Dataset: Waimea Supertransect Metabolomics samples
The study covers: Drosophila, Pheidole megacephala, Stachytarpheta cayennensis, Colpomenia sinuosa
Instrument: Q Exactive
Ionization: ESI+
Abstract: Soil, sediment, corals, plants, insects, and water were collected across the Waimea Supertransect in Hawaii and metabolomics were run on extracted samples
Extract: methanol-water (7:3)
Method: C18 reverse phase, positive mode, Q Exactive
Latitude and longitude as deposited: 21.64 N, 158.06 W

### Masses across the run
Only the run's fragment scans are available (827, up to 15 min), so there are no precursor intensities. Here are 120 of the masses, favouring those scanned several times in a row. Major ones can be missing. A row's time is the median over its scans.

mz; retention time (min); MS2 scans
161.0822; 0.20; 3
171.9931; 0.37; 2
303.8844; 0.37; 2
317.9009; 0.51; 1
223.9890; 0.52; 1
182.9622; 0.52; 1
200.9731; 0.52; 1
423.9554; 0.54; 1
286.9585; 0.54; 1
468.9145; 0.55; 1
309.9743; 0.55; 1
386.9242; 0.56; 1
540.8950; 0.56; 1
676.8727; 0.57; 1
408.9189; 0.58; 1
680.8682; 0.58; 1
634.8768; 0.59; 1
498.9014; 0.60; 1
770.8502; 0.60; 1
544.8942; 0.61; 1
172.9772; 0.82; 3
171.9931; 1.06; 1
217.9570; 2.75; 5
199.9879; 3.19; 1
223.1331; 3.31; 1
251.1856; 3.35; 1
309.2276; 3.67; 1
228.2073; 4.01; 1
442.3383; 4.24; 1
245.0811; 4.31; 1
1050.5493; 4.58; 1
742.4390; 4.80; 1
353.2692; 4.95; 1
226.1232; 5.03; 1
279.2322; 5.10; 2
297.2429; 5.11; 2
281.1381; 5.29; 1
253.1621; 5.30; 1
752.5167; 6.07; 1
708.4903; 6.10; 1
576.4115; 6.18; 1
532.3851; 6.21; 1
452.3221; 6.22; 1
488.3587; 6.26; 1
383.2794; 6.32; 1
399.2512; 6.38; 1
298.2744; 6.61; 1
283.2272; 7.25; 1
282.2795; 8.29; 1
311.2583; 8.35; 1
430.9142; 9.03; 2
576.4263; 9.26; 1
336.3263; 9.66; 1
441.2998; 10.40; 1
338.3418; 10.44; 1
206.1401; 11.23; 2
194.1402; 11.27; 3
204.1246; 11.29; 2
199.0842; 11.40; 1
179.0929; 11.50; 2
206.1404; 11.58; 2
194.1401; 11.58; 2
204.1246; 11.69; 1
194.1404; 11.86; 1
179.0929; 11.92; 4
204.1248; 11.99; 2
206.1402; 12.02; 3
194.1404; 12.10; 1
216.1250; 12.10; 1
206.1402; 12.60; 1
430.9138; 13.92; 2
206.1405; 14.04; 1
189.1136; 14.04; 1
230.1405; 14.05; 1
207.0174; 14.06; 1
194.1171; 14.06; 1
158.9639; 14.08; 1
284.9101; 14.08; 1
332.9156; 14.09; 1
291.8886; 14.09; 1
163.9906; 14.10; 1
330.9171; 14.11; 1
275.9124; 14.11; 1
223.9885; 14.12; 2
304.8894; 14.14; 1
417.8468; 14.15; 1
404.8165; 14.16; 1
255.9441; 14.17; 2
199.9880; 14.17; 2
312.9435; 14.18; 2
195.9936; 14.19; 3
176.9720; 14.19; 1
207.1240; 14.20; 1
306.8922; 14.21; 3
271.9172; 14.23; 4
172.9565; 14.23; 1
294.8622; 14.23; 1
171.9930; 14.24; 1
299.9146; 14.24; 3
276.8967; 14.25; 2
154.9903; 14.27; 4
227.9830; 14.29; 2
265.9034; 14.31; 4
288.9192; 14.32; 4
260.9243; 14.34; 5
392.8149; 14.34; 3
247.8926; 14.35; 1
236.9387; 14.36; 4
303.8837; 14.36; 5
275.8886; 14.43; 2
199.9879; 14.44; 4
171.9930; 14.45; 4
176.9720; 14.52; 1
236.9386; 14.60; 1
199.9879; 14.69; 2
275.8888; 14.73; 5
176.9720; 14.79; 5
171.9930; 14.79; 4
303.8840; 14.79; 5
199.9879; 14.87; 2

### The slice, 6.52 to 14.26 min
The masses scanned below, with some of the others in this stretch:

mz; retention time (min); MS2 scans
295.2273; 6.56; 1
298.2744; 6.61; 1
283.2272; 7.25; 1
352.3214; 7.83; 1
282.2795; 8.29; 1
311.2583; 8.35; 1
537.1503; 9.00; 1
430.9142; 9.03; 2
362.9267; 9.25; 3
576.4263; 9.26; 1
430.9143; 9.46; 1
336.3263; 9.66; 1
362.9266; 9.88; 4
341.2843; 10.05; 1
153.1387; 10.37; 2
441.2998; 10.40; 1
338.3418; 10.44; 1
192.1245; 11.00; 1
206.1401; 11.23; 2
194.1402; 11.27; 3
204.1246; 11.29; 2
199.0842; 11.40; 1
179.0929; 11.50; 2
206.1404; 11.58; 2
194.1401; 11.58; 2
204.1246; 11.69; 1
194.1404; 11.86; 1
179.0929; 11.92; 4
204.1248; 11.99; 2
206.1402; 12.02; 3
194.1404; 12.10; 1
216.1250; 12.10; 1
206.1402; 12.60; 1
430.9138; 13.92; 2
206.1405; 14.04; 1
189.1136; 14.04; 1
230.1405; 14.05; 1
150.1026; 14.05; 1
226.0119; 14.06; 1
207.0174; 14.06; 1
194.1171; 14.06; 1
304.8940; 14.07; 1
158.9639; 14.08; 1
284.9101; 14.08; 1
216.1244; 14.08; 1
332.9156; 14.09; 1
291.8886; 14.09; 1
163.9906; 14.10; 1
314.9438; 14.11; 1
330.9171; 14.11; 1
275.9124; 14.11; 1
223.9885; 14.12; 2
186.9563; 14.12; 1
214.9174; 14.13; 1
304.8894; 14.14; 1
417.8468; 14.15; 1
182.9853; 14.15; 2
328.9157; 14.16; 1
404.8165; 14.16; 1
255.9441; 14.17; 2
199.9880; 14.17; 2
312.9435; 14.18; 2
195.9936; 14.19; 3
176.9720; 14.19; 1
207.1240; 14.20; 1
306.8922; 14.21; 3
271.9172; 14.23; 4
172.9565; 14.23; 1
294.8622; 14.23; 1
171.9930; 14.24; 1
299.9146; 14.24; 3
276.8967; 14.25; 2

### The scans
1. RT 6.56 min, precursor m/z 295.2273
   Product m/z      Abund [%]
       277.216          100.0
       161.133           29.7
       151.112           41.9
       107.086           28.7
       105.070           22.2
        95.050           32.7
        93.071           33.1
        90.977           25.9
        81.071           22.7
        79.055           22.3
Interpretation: A weak lead: FA 18:3;O, C18H30O3, [M+H]+.
Peak formulas, by exact mass:
- 79.055 C6H7+
- 81.071 C6H9+
- 93.071 C7H9+
- 95.050 C6H7O+
- 105.070 C8H9+
- 107.086 C8H11+
- 151.112 C10H15O+
- 161.133 C12H17+
- 277.216 C18H29O2+ (loss of H2O)

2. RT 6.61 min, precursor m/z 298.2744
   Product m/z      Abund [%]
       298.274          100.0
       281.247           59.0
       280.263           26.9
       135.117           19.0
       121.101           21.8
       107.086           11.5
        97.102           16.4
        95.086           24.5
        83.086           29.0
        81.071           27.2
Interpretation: A weak lead: NAE 16:1, C18H35NO2, [M+H]+.
Peak formulas, by exact mass:
- 81.071 C6H9+
- 83.086 C6H11+
- 95.086 C7H11+
- 97.102 C7H13+
- 107.086 C8H11+
- 121.101 C9H13+
- 135.117 C10H15+
- 280.263 C18H34NO+ (loss of H2O)
- 281.247 C18H33O2+ (loss of NH3)
- 298.274 C18H36NO2+ (precursor)

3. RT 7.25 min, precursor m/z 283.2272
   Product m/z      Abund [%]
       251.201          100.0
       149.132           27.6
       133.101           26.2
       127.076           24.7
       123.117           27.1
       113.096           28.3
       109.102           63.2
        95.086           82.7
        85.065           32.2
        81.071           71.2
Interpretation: Composition C17H31O3+; not identified further. Class: Fatty Acyls.
Peak formulas, by exact mass:
- 81.071 C6H9+
- 85.065 C5H9O+
- 95.086 C7H11+
- 109.102 C8H13+
- 113.096 C7H13O+
- 123.117 C9H15+
- 127.076 C7H11O2+
- 133.101 C10H13+
- 149.132 C11H17+
- 251.201 C16H27O2+ (loss of CH4O)

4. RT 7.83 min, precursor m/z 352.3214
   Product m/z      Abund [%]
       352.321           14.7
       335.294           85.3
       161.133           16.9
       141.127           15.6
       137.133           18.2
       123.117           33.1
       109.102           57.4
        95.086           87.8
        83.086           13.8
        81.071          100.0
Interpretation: A weak lead: FA 22:3, C22H38O2, [M+NH4]+.
Peak formulas, by exact mass:
- 81.071 C6H9+
- 83.086 C6H11+
- 95.086 C7H11+
- 109.102 C8H13+
- 123.117 C9H15+
- 137.133 C10H17+
- 141.127 C9H17O+
- 161.133 C12H17+
- 335.294 C22H39O2+ (loss of NH3)
- 352.321 C22H42NO2+ (precursor)

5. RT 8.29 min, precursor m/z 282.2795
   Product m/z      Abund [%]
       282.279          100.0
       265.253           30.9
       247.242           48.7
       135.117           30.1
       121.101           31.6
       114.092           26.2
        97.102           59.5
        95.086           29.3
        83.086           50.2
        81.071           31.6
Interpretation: A weak lead: FA 18:1 amide, C18H35NO, [M+H]+.
Peak formulas, by exact mass:
- 81.071 C6H9+
- 83.086 C6H11+
- 95.086 C7H11+
- 97.102 C7H13+
- 114.092 C6H12NO+
- 121.101 C9H13+
- 135.117 C10H15+
- 247.242 C18H31+ (loss of H2O + NH3)
- 265.253 C18H33O+ (loss of NH3)
- 282.279 C18H36NO+ (precursor)

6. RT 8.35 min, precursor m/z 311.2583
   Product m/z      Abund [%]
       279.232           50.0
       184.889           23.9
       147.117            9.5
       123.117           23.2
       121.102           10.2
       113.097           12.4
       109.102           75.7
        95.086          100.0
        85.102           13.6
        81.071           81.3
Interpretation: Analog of FA 20:2; mass difference +1.9793, +O -CH2. Formula C19H34O3, [M+H]+. Treat the relationship as a lead only.
Peak formulas, by exact mass:
- 81.071 C6H9+
- 85.102 C6H13+
- 95.086 C7H11+
- 109.102 C8H13+
- 113.097 C7H13O+
- 121.102 C9H13+
- 123.117 C9H15+
- 147.117 C11H15+

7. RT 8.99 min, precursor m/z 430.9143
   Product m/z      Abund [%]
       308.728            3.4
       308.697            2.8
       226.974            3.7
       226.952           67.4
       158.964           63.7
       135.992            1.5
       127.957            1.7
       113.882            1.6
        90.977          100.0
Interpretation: Likely salt cluster ion.

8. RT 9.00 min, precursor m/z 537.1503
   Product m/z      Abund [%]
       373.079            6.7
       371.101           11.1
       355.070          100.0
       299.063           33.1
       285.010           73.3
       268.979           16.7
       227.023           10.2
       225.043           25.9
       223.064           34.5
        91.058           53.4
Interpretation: Likely siloxane background ion.

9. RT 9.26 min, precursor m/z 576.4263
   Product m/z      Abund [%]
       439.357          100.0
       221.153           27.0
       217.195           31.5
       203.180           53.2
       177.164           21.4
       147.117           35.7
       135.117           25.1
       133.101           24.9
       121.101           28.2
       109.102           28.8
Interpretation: Best ion formula, uncertain: C34H58NO6+. Another ion of the same compound would help confirm this.
Peak formulas, by exact mass:
- 109.102 C8H13+
- 121.101 C9H13+
- 133.101 C10H13+
- 135.117 C10H15+
- 147.117 C11H15+
- 177.164 C13H21+
- 203.180 C15H23+
- 217.195 C16H25+
- 221.153 C14H21O2+
- 439.357 C30H47O2+

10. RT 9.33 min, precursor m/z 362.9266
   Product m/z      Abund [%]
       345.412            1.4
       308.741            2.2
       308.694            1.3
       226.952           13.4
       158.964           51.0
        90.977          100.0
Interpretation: Likely salt cluster ion.

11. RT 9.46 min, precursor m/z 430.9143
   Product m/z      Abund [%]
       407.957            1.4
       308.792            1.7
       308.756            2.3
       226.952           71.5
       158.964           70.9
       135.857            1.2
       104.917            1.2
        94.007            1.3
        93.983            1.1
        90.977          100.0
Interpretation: Likely salt cluster ion.

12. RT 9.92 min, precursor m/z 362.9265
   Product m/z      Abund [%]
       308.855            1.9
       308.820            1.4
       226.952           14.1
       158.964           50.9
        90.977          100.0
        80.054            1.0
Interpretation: Likely salt cluster ion.

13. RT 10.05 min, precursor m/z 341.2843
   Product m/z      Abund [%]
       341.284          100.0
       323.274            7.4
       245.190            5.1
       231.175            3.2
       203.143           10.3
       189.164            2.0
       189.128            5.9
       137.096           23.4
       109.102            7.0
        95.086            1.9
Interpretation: Best ion formula, uncertain: C24H37O+.
Possible structures for C24H36O [M+H]+ (probability):
- 6% CC(=O)C1=CCC2(C)C3CCC4C(C)(C)CCCC4(C)C3=CCC12C (in silico)
- 5% CC1=CC2C3C(C)(C)C3(C)C(C)C(C)C2(C)C2C=C(C)C(=O)C2(C)C1
- 3% CC1(C)CCCC2(C)C3CCC4(C)C5COCC5=CCC4C3=CCC12 (in silico)
- 86% none of these
Peak formulas, by exact mass:
- 95.086 C7H11+
- 109.102 C8H13+
- 137.096 C9H13O+
- 189.128 C13H17O+
- 189.164 C14H21+
- 203.143 C14H19O+
- 231.175 C16H23O+
- 245.190 C17H25O+ (loss of C7H12)
- 323.274 C24H35+ (loss of H2O)
- 341.284 C24H37O+ (precursor)

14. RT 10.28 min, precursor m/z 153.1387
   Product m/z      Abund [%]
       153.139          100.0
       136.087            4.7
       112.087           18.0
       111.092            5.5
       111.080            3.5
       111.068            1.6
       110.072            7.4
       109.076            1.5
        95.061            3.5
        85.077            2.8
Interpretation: Composition C9H17N2+; not identified further. This scan alone may not settle the call.

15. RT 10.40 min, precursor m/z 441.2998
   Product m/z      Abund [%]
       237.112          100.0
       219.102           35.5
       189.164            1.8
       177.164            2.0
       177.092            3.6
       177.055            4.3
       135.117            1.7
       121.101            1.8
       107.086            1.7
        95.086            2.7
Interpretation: Best ion formula, uncertain: C28H41O4+. This spectrum alone may not be enough to confirm it.
Peak formulas, by exact mass:
- 177.055 C10H9O3+
- 219.102 C13H15O3+
- 237.112 C13H17O4+

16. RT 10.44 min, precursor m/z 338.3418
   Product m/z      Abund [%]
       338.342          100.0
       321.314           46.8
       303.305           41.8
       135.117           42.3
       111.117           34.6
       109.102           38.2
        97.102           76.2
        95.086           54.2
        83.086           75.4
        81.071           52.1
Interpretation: Likely formula C22H43NO ([M+H]+, ion C22H44NO+). Class: Fatty Acyls.
Peak formulas, by exact mass:
- 81.071 C6H9+
- 83.086 C6H11+
- 95.086 C7H11+
- 97.102 C7H13+
- 109.102 C8H13+
- 111.117 C8H15+
- 135.117 C10H15+
- 303.305 C22H39+ (loss of H2O + NH3)
- 338.342 C22H44NO+ (precursor)

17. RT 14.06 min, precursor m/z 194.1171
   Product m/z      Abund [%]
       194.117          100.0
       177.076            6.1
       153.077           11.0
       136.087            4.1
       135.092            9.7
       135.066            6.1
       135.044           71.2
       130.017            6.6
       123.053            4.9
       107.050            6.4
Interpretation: Best ion formula, uncertain: C11H16NO2+.
Possible structures for C11H16NO2 [M]+ (probability):
- 26% (4-carboxyphenyl)methyl-trimethylazanium, C[N+](C)(C)Cc1ccc(C(=O)O)cc1
- 74% none of these
Peak formulas, by exact mass:
- 107.050 C7H7O+ (loss of C4H9NO)
- 135.044 C8H7O2+ (loss of C3H9N)
- 194.117 C11H16NO2+ (precursor)

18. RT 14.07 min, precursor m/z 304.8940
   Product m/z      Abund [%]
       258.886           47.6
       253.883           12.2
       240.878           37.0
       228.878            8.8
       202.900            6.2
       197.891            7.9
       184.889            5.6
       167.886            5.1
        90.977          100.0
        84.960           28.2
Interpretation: Likely inorganic or metal-containing ion.

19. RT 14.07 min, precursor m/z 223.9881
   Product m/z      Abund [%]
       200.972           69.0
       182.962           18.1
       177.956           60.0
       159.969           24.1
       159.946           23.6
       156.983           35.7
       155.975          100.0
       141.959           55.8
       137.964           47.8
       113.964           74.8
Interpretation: Likely inorganic or metal-containing ion.

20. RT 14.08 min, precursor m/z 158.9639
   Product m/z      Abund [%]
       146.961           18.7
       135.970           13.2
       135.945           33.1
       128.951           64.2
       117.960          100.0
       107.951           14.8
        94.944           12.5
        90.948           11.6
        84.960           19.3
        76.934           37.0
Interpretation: Likely salt cluster ion.

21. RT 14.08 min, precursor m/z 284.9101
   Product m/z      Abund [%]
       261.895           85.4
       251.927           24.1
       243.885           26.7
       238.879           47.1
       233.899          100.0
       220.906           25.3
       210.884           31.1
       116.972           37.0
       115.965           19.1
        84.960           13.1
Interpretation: Likely inorganic or metal-containing ion.

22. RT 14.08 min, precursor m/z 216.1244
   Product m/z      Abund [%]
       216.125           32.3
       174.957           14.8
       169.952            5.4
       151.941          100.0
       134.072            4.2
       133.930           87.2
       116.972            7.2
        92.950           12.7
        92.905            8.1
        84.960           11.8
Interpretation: Composition C11H14N5+; not identified further. This scan alone may not settle the call. Much of the strong signal is not assigned to this ion.

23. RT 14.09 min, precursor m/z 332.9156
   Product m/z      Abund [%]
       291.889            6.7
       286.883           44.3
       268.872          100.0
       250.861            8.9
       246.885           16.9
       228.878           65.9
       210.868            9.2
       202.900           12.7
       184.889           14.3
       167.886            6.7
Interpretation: Likely inorganic or metal-containing ion.

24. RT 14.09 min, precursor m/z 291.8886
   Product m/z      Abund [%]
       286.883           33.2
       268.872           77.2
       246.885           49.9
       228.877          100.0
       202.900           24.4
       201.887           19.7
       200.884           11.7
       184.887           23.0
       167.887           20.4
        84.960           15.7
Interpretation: Likely inorganic or metal-containing ion.

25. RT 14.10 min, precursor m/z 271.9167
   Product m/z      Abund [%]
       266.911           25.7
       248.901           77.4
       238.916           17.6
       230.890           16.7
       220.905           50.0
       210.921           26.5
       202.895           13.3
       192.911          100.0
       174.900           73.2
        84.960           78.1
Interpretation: Likely inorganic or metal-containing ion.

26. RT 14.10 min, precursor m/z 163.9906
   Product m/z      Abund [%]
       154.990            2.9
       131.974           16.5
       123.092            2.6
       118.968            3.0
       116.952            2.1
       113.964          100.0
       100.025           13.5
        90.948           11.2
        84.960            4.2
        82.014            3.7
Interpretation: Likely iron adduct ion: FeC5H6N3+.

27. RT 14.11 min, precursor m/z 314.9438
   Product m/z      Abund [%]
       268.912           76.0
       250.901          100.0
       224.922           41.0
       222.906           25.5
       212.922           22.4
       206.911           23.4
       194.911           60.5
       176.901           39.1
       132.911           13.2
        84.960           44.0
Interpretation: Likely inorganic or metal-containing ion.

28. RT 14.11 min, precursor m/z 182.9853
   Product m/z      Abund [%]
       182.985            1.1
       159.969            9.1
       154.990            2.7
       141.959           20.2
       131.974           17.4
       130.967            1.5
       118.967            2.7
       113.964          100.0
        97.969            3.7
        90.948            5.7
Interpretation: Likely inorganic or metal-containing ion.

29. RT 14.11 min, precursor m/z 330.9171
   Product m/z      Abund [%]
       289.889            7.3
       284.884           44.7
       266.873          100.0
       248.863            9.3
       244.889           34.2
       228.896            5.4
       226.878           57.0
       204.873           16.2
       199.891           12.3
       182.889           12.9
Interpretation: Likely inorganic or metal-containing ion.

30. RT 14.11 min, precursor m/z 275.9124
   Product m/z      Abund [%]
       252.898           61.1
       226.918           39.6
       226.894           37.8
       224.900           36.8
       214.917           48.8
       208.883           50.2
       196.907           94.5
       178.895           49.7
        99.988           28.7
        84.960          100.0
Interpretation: Likely inorganic or metal-containing ion.

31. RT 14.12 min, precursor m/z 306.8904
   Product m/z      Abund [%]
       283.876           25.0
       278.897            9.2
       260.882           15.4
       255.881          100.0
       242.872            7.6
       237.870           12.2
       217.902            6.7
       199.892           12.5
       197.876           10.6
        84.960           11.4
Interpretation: Likely inorganic or metal-containing ion.

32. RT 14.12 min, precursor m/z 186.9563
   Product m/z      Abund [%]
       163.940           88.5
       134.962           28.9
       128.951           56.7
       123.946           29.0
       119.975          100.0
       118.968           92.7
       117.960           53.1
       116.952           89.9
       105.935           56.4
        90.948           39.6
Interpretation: Likely inorganic or metal-containing ion.

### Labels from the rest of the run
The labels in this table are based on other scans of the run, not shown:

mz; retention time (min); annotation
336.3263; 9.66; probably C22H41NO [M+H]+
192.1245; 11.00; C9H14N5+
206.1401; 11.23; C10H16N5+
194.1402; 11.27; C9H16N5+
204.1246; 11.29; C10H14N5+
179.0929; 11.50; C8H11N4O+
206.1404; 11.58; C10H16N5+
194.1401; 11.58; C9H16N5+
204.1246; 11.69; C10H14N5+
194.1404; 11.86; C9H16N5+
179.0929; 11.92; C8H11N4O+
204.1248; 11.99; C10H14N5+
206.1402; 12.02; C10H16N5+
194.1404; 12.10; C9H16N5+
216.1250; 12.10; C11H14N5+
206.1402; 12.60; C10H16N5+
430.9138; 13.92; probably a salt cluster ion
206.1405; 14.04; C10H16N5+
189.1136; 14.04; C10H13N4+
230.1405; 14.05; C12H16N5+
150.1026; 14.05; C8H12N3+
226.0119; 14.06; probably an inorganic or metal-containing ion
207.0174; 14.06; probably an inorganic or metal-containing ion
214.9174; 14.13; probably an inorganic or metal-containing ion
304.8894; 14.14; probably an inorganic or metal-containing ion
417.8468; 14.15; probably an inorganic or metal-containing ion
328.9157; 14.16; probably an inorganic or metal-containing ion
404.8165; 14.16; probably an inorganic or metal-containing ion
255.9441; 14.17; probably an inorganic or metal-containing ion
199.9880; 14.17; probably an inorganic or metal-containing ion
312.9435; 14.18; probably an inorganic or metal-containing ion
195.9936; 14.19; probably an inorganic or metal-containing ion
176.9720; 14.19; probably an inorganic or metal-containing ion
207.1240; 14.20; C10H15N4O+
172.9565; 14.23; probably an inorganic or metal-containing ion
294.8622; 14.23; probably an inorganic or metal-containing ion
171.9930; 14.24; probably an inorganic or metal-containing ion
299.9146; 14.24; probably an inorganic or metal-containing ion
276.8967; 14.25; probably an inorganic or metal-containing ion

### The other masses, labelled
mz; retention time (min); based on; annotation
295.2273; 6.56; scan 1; tentatively FA 18:3;O, C18H30O3 [M+H]+
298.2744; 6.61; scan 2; tentatively NAE 16:1, C18H35NO2 [M+H]+
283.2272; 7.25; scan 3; C17H31O3+
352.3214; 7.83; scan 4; tentatively FA 22:3, C22H38O2 [M+NH4]+
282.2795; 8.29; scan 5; tentatively FA 18:1 amide, C18H35NO [M+H]+, usually a lab contaminant
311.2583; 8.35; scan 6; probably C19H34O3 [M+H]+
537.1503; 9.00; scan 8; probably a siloxane background ion
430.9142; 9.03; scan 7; probably a salt cluster ion
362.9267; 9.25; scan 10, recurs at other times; probably a salt cluster ion (perhaps background, or a peak's tail)
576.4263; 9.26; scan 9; tentatively C34H58NO6+
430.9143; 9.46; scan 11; probably a salt cluster ion
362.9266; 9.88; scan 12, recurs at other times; probably a salt cluster ion (perhaps background, or a peak's tail)
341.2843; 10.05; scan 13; tentatively C24H37O+
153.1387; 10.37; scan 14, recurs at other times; probably C9H17N2+ (perhaps background, or a peak's tail)
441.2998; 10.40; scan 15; tentatively C28H41O4+
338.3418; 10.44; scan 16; probably C22H43NO [M+H]+
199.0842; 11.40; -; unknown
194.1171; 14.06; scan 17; tentatively C11H16NO2+
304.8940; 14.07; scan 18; probably an inorganic or metal-containing ion
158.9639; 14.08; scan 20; probably a salt cluster ion
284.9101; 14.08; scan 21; probably an inorganic or metal-containing ion
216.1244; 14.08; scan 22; probably C11H14N5+ (the spectrum may be mixed)
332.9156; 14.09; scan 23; probably an inorganic or metal-containing ion
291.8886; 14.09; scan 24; probably an inorganic or metal-containing ion
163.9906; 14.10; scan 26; probably an iron adduct ion
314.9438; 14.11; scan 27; probably an inorganic or metal-containing ion
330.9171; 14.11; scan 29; probably an inorganic or metal-containing ion
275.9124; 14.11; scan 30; probably an inorganic or metal-containing ion
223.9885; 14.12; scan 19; probably an inorganic or metal-containing ion
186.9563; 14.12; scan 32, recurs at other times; probably an inorganic or metal-containing ion (perhaps background, or a peak's tail)
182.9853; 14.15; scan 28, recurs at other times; probably an inorganic or metal-containing ion (perhaps background, or a peak's tail)
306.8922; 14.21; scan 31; probably an inorganic or metal-containing ion
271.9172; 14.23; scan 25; probably an inorganic or metal-containing ion